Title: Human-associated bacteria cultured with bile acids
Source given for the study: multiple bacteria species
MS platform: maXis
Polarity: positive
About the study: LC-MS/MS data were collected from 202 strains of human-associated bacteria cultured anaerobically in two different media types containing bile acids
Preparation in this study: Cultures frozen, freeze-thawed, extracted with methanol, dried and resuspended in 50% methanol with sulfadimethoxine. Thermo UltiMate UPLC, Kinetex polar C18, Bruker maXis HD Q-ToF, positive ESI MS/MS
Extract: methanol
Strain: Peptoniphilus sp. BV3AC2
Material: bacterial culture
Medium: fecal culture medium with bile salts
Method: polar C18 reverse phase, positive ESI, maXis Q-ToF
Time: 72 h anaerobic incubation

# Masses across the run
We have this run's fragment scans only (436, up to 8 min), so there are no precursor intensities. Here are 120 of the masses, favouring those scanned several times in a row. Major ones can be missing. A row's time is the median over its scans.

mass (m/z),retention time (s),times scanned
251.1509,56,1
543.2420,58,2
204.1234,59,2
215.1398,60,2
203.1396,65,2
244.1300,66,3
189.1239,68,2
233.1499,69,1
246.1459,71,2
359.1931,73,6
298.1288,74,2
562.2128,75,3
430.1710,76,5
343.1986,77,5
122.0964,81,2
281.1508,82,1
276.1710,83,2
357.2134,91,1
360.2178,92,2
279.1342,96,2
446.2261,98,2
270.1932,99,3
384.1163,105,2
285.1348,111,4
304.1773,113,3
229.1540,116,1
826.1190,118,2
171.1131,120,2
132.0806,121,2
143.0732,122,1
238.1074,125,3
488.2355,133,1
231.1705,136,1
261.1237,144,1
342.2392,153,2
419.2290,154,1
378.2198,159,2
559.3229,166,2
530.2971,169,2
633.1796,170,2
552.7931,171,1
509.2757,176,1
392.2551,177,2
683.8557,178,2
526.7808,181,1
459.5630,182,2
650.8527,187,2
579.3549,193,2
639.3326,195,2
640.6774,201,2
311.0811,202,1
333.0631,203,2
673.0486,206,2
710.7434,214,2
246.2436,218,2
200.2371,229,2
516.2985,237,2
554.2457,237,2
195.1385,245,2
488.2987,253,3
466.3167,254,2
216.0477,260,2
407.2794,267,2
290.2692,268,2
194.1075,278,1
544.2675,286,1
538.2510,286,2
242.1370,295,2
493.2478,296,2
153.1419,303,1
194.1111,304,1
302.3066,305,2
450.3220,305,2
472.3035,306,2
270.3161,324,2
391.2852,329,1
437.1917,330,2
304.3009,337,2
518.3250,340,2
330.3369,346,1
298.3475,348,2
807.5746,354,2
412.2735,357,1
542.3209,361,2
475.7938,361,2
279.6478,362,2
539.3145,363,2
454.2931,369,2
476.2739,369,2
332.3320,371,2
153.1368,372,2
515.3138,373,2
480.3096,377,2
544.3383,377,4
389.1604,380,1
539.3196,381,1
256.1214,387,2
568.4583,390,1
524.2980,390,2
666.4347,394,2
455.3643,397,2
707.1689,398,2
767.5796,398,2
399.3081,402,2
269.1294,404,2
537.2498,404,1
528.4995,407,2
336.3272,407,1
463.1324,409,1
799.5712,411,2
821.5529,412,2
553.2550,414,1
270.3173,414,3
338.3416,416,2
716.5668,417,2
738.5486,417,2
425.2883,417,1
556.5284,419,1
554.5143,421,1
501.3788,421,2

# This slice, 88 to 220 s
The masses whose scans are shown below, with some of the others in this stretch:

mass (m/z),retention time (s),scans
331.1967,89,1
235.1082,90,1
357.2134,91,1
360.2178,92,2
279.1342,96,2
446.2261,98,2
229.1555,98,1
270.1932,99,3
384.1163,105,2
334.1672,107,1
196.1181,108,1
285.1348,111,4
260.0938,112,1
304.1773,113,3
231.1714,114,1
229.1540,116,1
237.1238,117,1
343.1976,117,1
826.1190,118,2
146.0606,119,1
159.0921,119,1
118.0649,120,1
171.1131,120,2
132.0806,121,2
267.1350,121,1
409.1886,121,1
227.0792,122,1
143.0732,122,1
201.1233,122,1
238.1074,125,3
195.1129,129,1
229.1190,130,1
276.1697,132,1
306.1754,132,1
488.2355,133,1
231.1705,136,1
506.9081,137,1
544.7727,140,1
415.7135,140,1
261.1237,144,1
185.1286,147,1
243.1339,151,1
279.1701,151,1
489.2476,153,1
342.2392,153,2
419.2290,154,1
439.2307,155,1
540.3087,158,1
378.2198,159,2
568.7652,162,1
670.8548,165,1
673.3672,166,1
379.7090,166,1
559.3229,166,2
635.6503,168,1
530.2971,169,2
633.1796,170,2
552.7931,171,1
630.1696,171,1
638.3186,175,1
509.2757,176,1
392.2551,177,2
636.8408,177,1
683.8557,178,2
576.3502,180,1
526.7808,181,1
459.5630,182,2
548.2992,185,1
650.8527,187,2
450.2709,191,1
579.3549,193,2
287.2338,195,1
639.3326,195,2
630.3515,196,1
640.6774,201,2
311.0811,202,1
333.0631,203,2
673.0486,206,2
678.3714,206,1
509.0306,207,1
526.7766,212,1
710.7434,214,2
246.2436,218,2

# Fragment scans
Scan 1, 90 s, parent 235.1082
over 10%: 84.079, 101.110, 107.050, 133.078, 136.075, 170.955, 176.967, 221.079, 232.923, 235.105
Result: Ion C12H15N2O3+, likely [M+H]+ of C12H14N2O3; structure open.
Peaks: 107.050: C7H7O+ | 136.075: C8H10NO+ (C4H5NO2 lost) | 235.105: C12H15N2O3+ precursor
Chance of each structure for C12H14N2O3 [M+H]+: cyclo(L-Tyr-Ala), CC1NC(=O)C(Cc2ccc(O)cc2)NC1=O, p=39% | not listed, p=61%

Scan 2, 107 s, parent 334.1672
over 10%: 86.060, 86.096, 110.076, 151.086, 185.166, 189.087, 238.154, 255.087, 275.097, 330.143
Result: Low-mass fragments fit 86.096 C5H12N+, 86.060 C4H8NO+. Often a marker: 86.096 (leucine or isoleucine immonium); isomers are possible. No confident formula. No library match.

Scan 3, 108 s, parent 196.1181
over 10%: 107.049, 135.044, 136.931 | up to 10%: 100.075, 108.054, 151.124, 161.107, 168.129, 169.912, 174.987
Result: No confident formula. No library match.

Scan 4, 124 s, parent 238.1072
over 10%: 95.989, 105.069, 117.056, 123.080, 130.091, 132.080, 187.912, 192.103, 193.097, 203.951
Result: Ion C12H16NO4+, likely [M+H]+ of C12H15NO4; structure open.
Peaks: 105.069: C8H9+ | 117.056: C8H7N+• | 123.080: C8H11O+ | 132.080: C9H10N+ | 192.103: C11H14NO2+ (CH2O2 lost)

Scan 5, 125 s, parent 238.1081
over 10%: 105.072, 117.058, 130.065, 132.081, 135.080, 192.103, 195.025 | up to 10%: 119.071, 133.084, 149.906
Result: [M+H]+ of C12H15NO4; a weak lead is 2-[(2-methoxyacetyl)amino]-3-phenylpropanoic acid, COCC(=O)NC(Cc1ccccc1)C(=O)O or something close to it. Class: Carboxylic acids and derivatives.
Peaks: 117.058: C8H7N+• | 119.071: C5H11O3+ | 130.065: C9H8N+ | 132.081: C9H10N+ | 135.080: C9H11O+
Chance of each structure for C12H15NO4 [M+H]+: 2-[(2-methoxyacetyl)amino]-3-phenylpropanoic acid, COCC(=O)NC(Cc1ccccc1)C(=O)O, p=33% | N-lactoyl-phenylalanine, CC(O)C(=O)NC(Cc1ccccc1)C(=O)O, p=5% | not listed, p=62%

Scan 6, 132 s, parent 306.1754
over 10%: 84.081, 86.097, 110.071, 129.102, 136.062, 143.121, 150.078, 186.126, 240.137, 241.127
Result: Low-mass fragments fit 110.071 C5H8N3+, 86.097 C5H12N+, 84.081 C5H10N+. Often a marker: 86.097 (leucine or isoleucine immonium), 84.081 (lysine or pipecolate immonium); isomers are possible. No confident formula. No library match.

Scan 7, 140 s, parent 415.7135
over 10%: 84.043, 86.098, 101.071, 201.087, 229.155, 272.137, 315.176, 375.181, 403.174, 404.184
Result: Low-mass fragments fit 101.071 C4H9N2O+. No confident formula. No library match.

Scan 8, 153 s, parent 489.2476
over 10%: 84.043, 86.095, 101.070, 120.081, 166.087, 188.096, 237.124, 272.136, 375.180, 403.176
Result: Low-mass fragments fit 120.081 C8H10N+, 101.070 C4H9N2O+. Often a marker: 120.081 (phenylalanine immonium); isomers are possible. No confident formula. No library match.

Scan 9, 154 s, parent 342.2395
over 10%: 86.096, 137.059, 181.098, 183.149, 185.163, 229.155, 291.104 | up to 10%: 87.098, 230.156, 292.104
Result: Ion C17H32N3O4+, likely [M+H]+ of C17H31N3O4; structure open. Class: Carboxylic acids and derivatives.
Peaks: 86.096: C5H12N+ | 137.059: C8H9O2+ | 181.098: C9H13N2O2+ | 183.149: C10H19N2O+ | 229.155: C11H21N2O3+
Chance of each structure for C17H31N3O4 [M+H]+: Ile-Ile-Pro, CCC(C)C(N)C(=O)NC(C(=O)N1CCCC1C(=O)O)C(C)CC, p=10% | diprotin A, CCC(C)C(N)C(=O)N1CCCC1C(=O)NC(C(=O)O)C(C)CC, p=9% | Ile-Leu-Pro, CCC(C)C(N)C(=O)NC(CC(C)C)C(=O)N1CCCC1C(=O)O, p=7% | Leu-Leu-Pro, CC(C)CC(N)C(=O)NC(CC(C)C)C(=O)N1CCCC1C(=O)O, p=6% | CC(C)CC(N)C(=O)N1CCC(C(=O)NC(C(=O)O)C(C)C)CC1, p=4% | not listed, p=64%

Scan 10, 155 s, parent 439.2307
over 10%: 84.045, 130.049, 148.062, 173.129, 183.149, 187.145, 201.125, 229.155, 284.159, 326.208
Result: Low-mass fragments fit 84.045 C4H6NO+. Often a marker: 84.045 (glutamate or glutamine fragment); isomers are possible. No confident formula. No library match.

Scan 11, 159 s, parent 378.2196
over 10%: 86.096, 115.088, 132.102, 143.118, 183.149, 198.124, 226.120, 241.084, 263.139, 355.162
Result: Low-mass fragments fit 132.102 C6H14NO2+, 86.096 C5H12N+. Often a marker: 86.096 (leucine or isoleucine immonium); isomers are possible. No confident formula. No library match.

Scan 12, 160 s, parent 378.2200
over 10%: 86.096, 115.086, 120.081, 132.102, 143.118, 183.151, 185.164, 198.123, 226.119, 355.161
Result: Low-mass fragments fit 132.102 C6H14NO2+, 120.081 C8H10N+, 115.086 C5H11N2O+, 86.096 C5H12N+. Often a marker: 120.081 (phenylalanine immonium), 86.096 (leucine or isoleucine immonium); isomers are possible. No confident formula. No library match.

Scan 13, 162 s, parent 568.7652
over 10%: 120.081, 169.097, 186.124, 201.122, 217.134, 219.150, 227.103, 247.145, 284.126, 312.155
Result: Low-mass fragments fit 120.081 C8H10N+. Often a marker: 120.081 (phenylalanine immonium); isomers are possible. No confident formula. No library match.

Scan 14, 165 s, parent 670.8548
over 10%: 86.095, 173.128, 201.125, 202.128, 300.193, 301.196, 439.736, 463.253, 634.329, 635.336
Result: No confident formula. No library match.

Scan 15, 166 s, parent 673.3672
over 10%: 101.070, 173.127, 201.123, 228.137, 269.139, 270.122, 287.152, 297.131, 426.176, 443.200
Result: Ion C32H49N8O8+, likely [M+H]+ of C32H48N8O8; structure open. Class: Polypeptides.
Peaks: 101.070: C4H9N2O+ | 201.123: C9H17N2O3+ | 228.137: C15H18NO+ | 287.152: C17H21NO3+• | 426.176: C21H24N5O5+ | 443.200: C16H27N8O7+
Chance of each structure for C32H48N8O8 [M+H]+: CC(C)CC(NC(=O)C(NC(=O)C(CCC(N)=O)NC(=O)C(Cc1c[nH]c2ccccc12)NC(=O)C(N)CCC(N)=O)C(C)C)C(=O)O (in silico), p=12% | not listed, p=88%

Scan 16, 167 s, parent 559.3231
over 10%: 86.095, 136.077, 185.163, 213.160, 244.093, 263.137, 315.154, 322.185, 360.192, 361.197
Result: Low-mass fragments fit 86.095 C5H12N+. Often a marker: 86.095 (leucine or isoleucine immonium); isomers are possible. No confident formula. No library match.

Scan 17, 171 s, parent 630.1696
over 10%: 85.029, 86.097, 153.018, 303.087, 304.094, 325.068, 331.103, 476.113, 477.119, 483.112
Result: Low-mass fragments fit 86.097 C5H12N+, 85.029 C4H5O2+. No confident formula. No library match.

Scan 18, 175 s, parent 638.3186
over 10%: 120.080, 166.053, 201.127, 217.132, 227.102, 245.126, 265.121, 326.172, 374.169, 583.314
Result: Tentative composition C33H44N5O8+.
Peaks: 120.080: C8H10N+ | 166.053: C11H6N2+• | 201.127: C14H17O+ | 227.102: C10H15N2O4+ | 326.172: C15H24N3O5+ | 583.314: C31H43N4O7+ (C2HNO lost)

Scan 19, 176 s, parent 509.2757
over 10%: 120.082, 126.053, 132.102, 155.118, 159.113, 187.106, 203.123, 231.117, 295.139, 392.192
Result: Low-mass fragments fit 132.102 C6H14NO2+, 120.082 C8H10N+. Often a marker: 120.082 (phenylalanine immonium); isomers are possible. No confident formula. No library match.

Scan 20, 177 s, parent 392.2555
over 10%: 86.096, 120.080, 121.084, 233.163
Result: [M+H]+ of C21H33N3O4; a weak lead is Phe-Leu-Ile, CCC(C)C(NC(=O)C(CC(C)C)NC(=O)C(N)Cc1ccccc1)C(=O)O or something close to it. Class: Polypeptides.
Peaks: 86.096: C5H12N+ | 120.080: C8H10N+

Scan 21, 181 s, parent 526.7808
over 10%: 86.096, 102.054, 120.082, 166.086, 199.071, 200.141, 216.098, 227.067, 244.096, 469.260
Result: Low-mass fragments fit 102.054 C4H8NO2+, 86.096 C5H12N+. Often a marker: 86.096 (leucine or isoleucine immonium); isomers are possible. No confident formula. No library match.

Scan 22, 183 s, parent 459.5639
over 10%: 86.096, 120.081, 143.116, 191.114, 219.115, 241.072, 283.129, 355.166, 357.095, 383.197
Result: Low-mass fragments fit 120.081 C8H10N+, 86.096 C5H12N+. Often a marker: 120.081 (phenylalanine immonium), 86.096 (leucine or isoleucine immonium); isomers are possible. No confident formula. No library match.

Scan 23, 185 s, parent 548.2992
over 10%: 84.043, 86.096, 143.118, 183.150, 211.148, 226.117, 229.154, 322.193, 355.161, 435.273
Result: Low-mass fragments fit 86.096 C5H12N+. Often a marker: 86.096 (leucine or isoleucine immonium); isomers are possible. No confident formula. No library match.

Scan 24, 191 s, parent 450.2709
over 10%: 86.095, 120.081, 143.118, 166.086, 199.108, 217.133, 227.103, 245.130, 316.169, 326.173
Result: Low-mass fragments fit 143.118 C7H15N2O+, 120.081 C8H10N+. Often a marker: 120.081 (phenylalanine immonium); isomers are possible. No confident formula. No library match.

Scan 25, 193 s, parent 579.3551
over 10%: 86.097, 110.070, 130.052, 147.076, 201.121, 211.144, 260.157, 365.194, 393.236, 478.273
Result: Low-mass fragments fit 147.076 C5H11N2O3+, 86.097 C5H12N+. Often a marker: 86.097 (leucine or isoleucine immonium); isomers are possible. No confident formula. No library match.

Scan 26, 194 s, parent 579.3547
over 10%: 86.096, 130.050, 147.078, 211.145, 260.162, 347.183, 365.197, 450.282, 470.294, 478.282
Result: Low-mass fragments fit 130.050 C5H8NO3+, 86.096 C5H12N+. Often a marker: 86.096 (leucine or isoleucine immonium); isomers are possible. No confident formula. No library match.

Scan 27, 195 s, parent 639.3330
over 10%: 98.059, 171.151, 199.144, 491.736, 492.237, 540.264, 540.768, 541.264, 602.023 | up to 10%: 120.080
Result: Low-mass fragments fit 120.080 C8H10N+. No confident formula. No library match.

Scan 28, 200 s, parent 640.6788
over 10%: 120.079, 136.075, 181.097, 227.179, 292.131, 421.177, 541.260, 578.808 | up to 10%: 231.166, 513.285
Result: No confident formula. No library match.

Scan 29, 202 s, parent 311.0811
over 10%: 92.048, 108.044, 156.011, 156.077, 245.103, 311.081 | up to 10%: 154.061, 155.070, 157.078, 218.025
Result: [M+H]+ of C12H14N4O4S, probably Sulfadimethoxine, COc1cc(NS(=O)(=O)c2ccc(N)cc2)nc(OC)n1. Class: Benzene and substituted derivatives.
Peaks: 108.044: C6H6NO+ | 154.061: C6H8N3O2+ (*Nc1cc(OC)nc(OC)n1) | 155.070: C8H11O3+ | 156.011: C6H6NO2S+ (*S(=O)(=O)c1ccc(N)cc1) | 156.077: C6H10N3O2+ (*Nc1cc(OC)nc(OC)n1) | 245.103: C12H13N4O2+ (H2O2S lost) | 311.081: C12H15N4O4S+ precursor
Chance of each structure for C12H14N4O4S [M+H]+: Sulfadimethoxine, COc1cc(NS(=O)(=O)c2ccc(N)cc2)nc(OC)n1, p=79% | sulphamoprine, COc1cc(OC)nc(NS(=O)(=O)c2ccc(N)cc2)n1, p=9% | Sulfadoxine, COc1ncnc(NS(=O)(=O)c2ccc(N)cc2)c1OC, p=5% | not listed, p=7%

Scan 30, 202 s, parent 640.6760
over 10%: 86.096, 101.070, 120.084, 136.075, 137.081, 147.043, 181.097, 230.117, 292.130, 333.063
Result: Low-mass fragments fit 86.096 C5H12N+. Often a marker: 86.096 (leucine or isoleucine immonium); isomers are possible. No confident formula. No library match.

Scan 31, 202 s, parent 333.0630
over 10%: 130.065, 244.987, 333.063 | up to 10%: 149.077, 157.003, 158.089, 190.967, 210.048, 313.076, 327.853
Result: Comes out with scan 29, and together they fit one molecule, C12H14N4O4S, as [M+H]+ there and [M+Na]+ here. The ion is then C12H14N4NaO4S+.

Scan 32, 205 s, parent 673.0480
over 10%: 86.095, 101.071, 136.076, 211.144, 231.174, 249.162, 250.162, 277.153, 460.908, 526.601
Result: Low-mass fragments fit 136.076 C8H10NO+, 101.071 C4H9N2O+. Often a marker: 136.076 (tyrosine immonium); isomers are possible. No confident formula. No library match.

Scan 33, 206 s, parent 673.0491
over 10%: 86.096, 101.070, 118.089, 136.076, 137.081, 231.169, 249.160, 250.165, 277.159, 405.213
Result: Low-mass fragments fit 136.076 C8H10NO+, 101.070 C4H9N2O+, 86.096 C5H12N+. Often a marker: 136.076 (tyrosine immonium), 86.096 (leucine or isoleucine immonium); isomers are possible. No confident formula. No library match.

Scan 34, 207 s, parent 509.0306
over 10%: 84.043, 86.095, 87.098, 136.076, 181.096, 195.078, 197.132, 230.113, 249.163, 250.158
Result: Low-mass fragments fit 136.076 C8H10NO+. Often a marker: 136.076 (tyrosine immonium); isomers are possible. No confident formula. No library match.

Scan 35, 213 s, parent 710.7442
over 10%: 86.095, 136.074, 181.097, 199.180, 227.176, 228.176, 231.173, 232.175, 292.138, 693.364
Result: Low-mass fragments fit 86.095 C5H12N+. Often a marker: 86.095 (leucine or isoleucine immonium); isomers are possible. No confident formula. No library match.

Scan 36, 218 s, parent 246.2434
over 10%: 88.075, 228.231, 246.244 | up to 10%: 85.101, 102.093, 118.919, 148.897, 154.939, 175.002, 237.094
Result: Tentative composition C14H32NO2+.
Peaks: 85.101: C6H13+ | 88.075: C4H10NO+ | 228.231: C14H30NO+ (H2O lost) | 246.244: C14H32NO2+ precursor

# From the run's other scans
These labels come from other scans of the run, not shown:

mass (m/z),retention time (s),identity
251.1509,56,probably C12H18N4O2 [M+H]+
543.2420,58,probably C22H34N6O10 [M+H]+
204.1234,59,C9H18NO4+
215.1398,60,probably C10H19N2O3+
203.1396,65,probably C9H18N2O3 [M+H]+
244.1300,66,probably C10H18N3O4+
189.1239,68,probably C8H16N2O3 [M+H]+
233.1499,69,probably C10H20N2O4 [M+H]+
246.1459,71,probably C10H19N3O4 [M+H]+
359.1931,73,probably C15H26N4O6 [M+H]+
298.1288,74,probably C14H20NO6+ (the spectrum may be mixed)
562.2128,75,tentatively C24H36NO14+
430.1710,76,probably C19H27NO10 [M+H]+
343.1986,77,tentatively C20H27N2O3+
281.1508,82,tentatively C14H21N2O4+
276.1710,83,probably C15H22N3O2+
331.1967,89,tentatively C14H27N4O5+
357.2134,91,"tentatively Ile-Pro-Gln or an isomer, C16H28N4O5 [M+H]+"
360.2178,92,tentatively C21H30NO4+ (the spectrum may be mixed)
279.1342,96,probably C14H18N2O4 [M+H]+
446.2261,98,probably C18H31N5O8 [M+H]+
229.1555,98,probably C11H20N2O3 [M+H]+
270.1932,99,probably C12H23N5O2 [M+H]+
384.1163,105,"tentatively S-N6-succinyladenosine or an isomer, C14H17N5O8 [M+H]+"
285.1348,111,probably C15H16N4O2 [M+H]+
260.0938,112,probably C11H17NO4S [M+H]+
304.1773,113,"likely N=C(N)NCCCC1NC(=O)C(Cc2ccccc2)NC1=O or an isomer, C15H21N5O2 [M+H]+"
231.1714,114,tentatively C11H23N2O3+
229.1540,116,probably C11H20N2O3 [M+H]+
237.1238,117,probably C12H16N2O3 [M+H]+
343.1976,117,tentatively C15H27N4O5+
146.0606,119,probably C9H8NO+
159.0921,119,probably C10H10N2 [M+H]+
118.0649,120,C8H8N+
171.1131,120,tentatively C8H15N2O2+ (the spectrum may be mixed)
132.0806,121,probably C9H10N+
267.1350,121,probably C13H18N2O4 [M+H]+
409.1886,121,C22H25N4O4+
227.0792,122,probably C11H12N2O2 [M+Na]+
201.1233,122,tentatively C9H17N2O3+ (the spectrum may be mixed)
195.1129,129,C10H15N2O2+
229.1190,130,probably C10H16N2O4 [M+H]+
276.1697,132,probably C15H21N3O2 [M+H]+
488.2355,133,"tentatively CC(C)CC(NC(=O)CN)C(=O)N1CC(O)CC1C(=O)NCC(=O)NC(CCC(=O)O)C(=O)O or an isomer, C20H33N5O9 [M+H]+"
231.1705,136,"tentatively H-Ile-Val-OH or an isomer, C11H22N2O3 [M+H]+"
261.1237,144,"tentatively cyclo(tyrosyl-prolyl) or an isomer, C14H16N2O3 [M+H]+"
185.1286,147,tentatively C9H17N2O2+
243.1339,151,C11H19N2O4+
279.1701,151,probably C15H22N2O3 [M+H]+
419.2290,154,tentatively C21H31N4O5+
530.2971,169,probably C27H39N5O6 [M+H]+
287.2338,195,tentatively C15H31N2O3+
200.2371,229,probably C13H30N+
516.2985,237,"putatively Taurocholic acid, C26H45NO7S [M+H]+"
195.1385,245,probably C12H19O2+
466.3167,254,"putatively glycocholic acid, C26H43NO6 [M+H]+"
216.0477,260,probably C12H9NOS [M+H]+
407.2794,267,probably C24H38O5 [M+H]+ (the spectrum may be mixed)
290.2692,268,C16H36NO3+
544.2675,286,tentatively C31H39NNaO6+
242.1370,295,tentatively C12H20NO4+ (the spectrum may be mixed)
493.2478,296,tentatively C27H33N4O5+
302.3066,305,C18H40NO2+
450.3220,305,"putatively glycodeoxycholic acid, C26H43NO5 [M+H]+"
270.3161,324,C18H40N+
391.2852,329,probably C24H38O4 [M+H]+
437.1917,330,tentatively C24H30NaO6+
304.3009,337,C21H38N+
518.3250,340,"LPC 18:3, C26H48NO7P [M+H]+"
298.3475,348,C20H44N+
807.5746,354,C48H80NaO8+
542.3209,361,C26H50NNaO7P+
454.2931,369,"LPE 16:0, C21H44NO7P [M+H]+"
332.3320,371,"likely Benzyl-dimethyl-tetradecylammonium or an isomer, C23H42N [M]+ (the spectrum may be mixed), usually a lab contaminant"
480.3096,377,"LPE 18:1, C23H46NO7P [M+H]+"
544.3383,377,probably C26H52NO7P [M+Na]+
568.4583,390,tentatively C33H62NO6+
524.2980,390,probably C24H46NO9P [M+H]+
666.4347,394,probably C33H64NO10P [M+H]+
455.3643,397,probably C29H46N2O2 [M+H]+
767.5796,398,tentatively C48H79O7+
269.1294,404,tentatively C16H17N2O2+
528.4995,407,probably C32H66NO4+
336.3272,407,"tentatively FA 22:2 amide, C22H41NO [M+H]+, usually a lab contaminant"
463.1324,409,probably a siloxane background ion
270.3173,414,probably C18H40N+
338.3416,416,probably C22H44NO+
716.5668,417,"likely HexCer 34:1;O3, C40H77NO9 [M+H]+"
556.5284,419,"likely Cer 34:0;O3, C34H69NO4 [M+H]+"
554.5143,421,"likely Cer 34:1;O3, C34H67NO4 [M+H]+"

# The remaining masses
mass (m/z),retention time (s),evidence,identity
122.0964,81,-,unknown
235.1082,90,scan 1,probably C12H14N2O3 [M+H]+
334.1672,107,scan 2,unknown
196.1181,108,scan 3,unknown
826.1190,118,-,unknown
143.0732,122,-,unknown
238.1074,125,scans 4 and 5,"tentatively 2-[(2-methoxyacetyl)amino]-3-phenylpropanoic acid or an isomer, C12H15NO4 [M+H]+"
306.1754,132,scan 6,unknown
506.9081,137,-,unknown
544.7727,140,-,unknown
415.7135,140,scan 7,unknown
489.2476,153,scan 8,unknown
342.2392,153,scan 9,probably C17H31N3O4 [M+H]+
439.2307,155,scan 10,unknown
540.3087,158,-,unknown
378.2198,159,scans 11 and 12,unknown
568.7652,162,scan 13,unknown
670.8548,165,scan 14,unknown
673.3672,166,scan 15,probably C32H48N8O8 [M+H]+
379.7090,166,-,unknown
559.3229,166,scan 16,unknown
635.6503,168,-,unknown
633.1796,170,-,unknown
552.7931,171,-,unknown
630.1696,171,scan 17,unknown
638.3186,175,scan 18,tentatively C33H44N5O8+
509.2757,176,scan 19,unknown
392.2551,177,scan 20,"tentatively Phe-Leu-Ile or an isomer, C21H33N3O4 [M+H]+"
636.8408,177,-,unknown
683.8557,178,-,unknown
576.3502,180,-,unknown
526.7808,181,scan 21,unknown
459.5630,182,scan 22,unknown
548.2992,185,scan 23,unknown
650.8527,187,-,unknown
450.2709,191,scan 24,unknown
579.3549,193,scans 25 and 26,unknown
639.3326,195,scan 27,unknown
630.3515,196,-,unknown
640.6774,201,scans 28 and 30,unknown
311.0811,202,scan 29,"likely Sulfadimethoxine, C12H14N4O4S [M+H]+, often an added standard"
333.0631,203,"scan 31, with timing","probably [M+Na]+ of the molecule that gives 311.0811 (likely Sulfadimethoxine), often an added standard"
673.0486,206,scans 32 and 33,unknown
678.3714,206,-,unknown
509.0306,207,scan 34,unknown
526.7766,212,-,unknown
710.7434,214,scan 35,unknown
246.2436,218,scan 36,tentatively C14H32NO2+
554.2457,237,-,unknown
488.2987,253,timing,probably [M+Na]+ of the molecule that gives 466.3167 (putatively glycocholic acid)
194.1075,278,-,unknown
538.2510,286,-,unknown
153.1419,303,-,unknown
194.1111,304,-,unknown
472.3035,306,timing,probably [M+Na]+ of the molecule that gives 450.3220 (putatively glycodeoxycholic acid)
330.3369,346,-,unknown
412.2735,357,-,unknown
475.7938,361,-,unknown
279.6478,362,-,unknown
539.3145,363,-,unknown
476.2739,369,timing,probably [M+Na]+ of the molecule that gives 454.2931 (LPE 16:0)
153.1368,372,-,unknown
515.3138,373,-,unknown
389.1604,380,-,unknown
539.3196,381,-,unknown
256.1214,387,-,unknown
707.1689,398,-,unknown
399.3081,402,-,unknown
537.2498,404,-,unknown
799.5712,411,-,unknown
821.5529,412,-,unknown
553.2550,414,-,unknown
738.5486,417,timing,probably [M+Na]+ of the molecule that gives 716.5668 (likely HexCer 34:1;O3)
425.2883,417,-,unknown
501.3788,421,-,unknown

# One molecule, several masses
- At 202 s, 2 masses probably come from one molecule, likely Sulfadimethoxine (C12H14N4O4S), often an added standard: 311.0811 [M+H]+ and 333.0631 [M+Na]+.
- At 254 s, 2 masses probably come from one molecule, putatively glycocholic acid (C26H43NO6): 466.3167 [M+H]+ and 488.2987 [M+Na]+.
- At 305 s, 2 masses probably come from one molecule, putatively glycodeoxycholic acid (C26H43NO5): 450.3220 [M+H]+ and 472.3035 [M+Na]+.
- At 369 s, 2 masses probably come from one molecule, LPE 16:0 (C21H44NO7P): 454.2931 [M+H]+ and 476.2739 [M+Na]+.
- At 417 s, 2 masses probably come from one molecule, likely HexCer 34:1;O3 (C40H77NO9): 716.5668 [M+H]+ and 738.5486 [M+Na]+.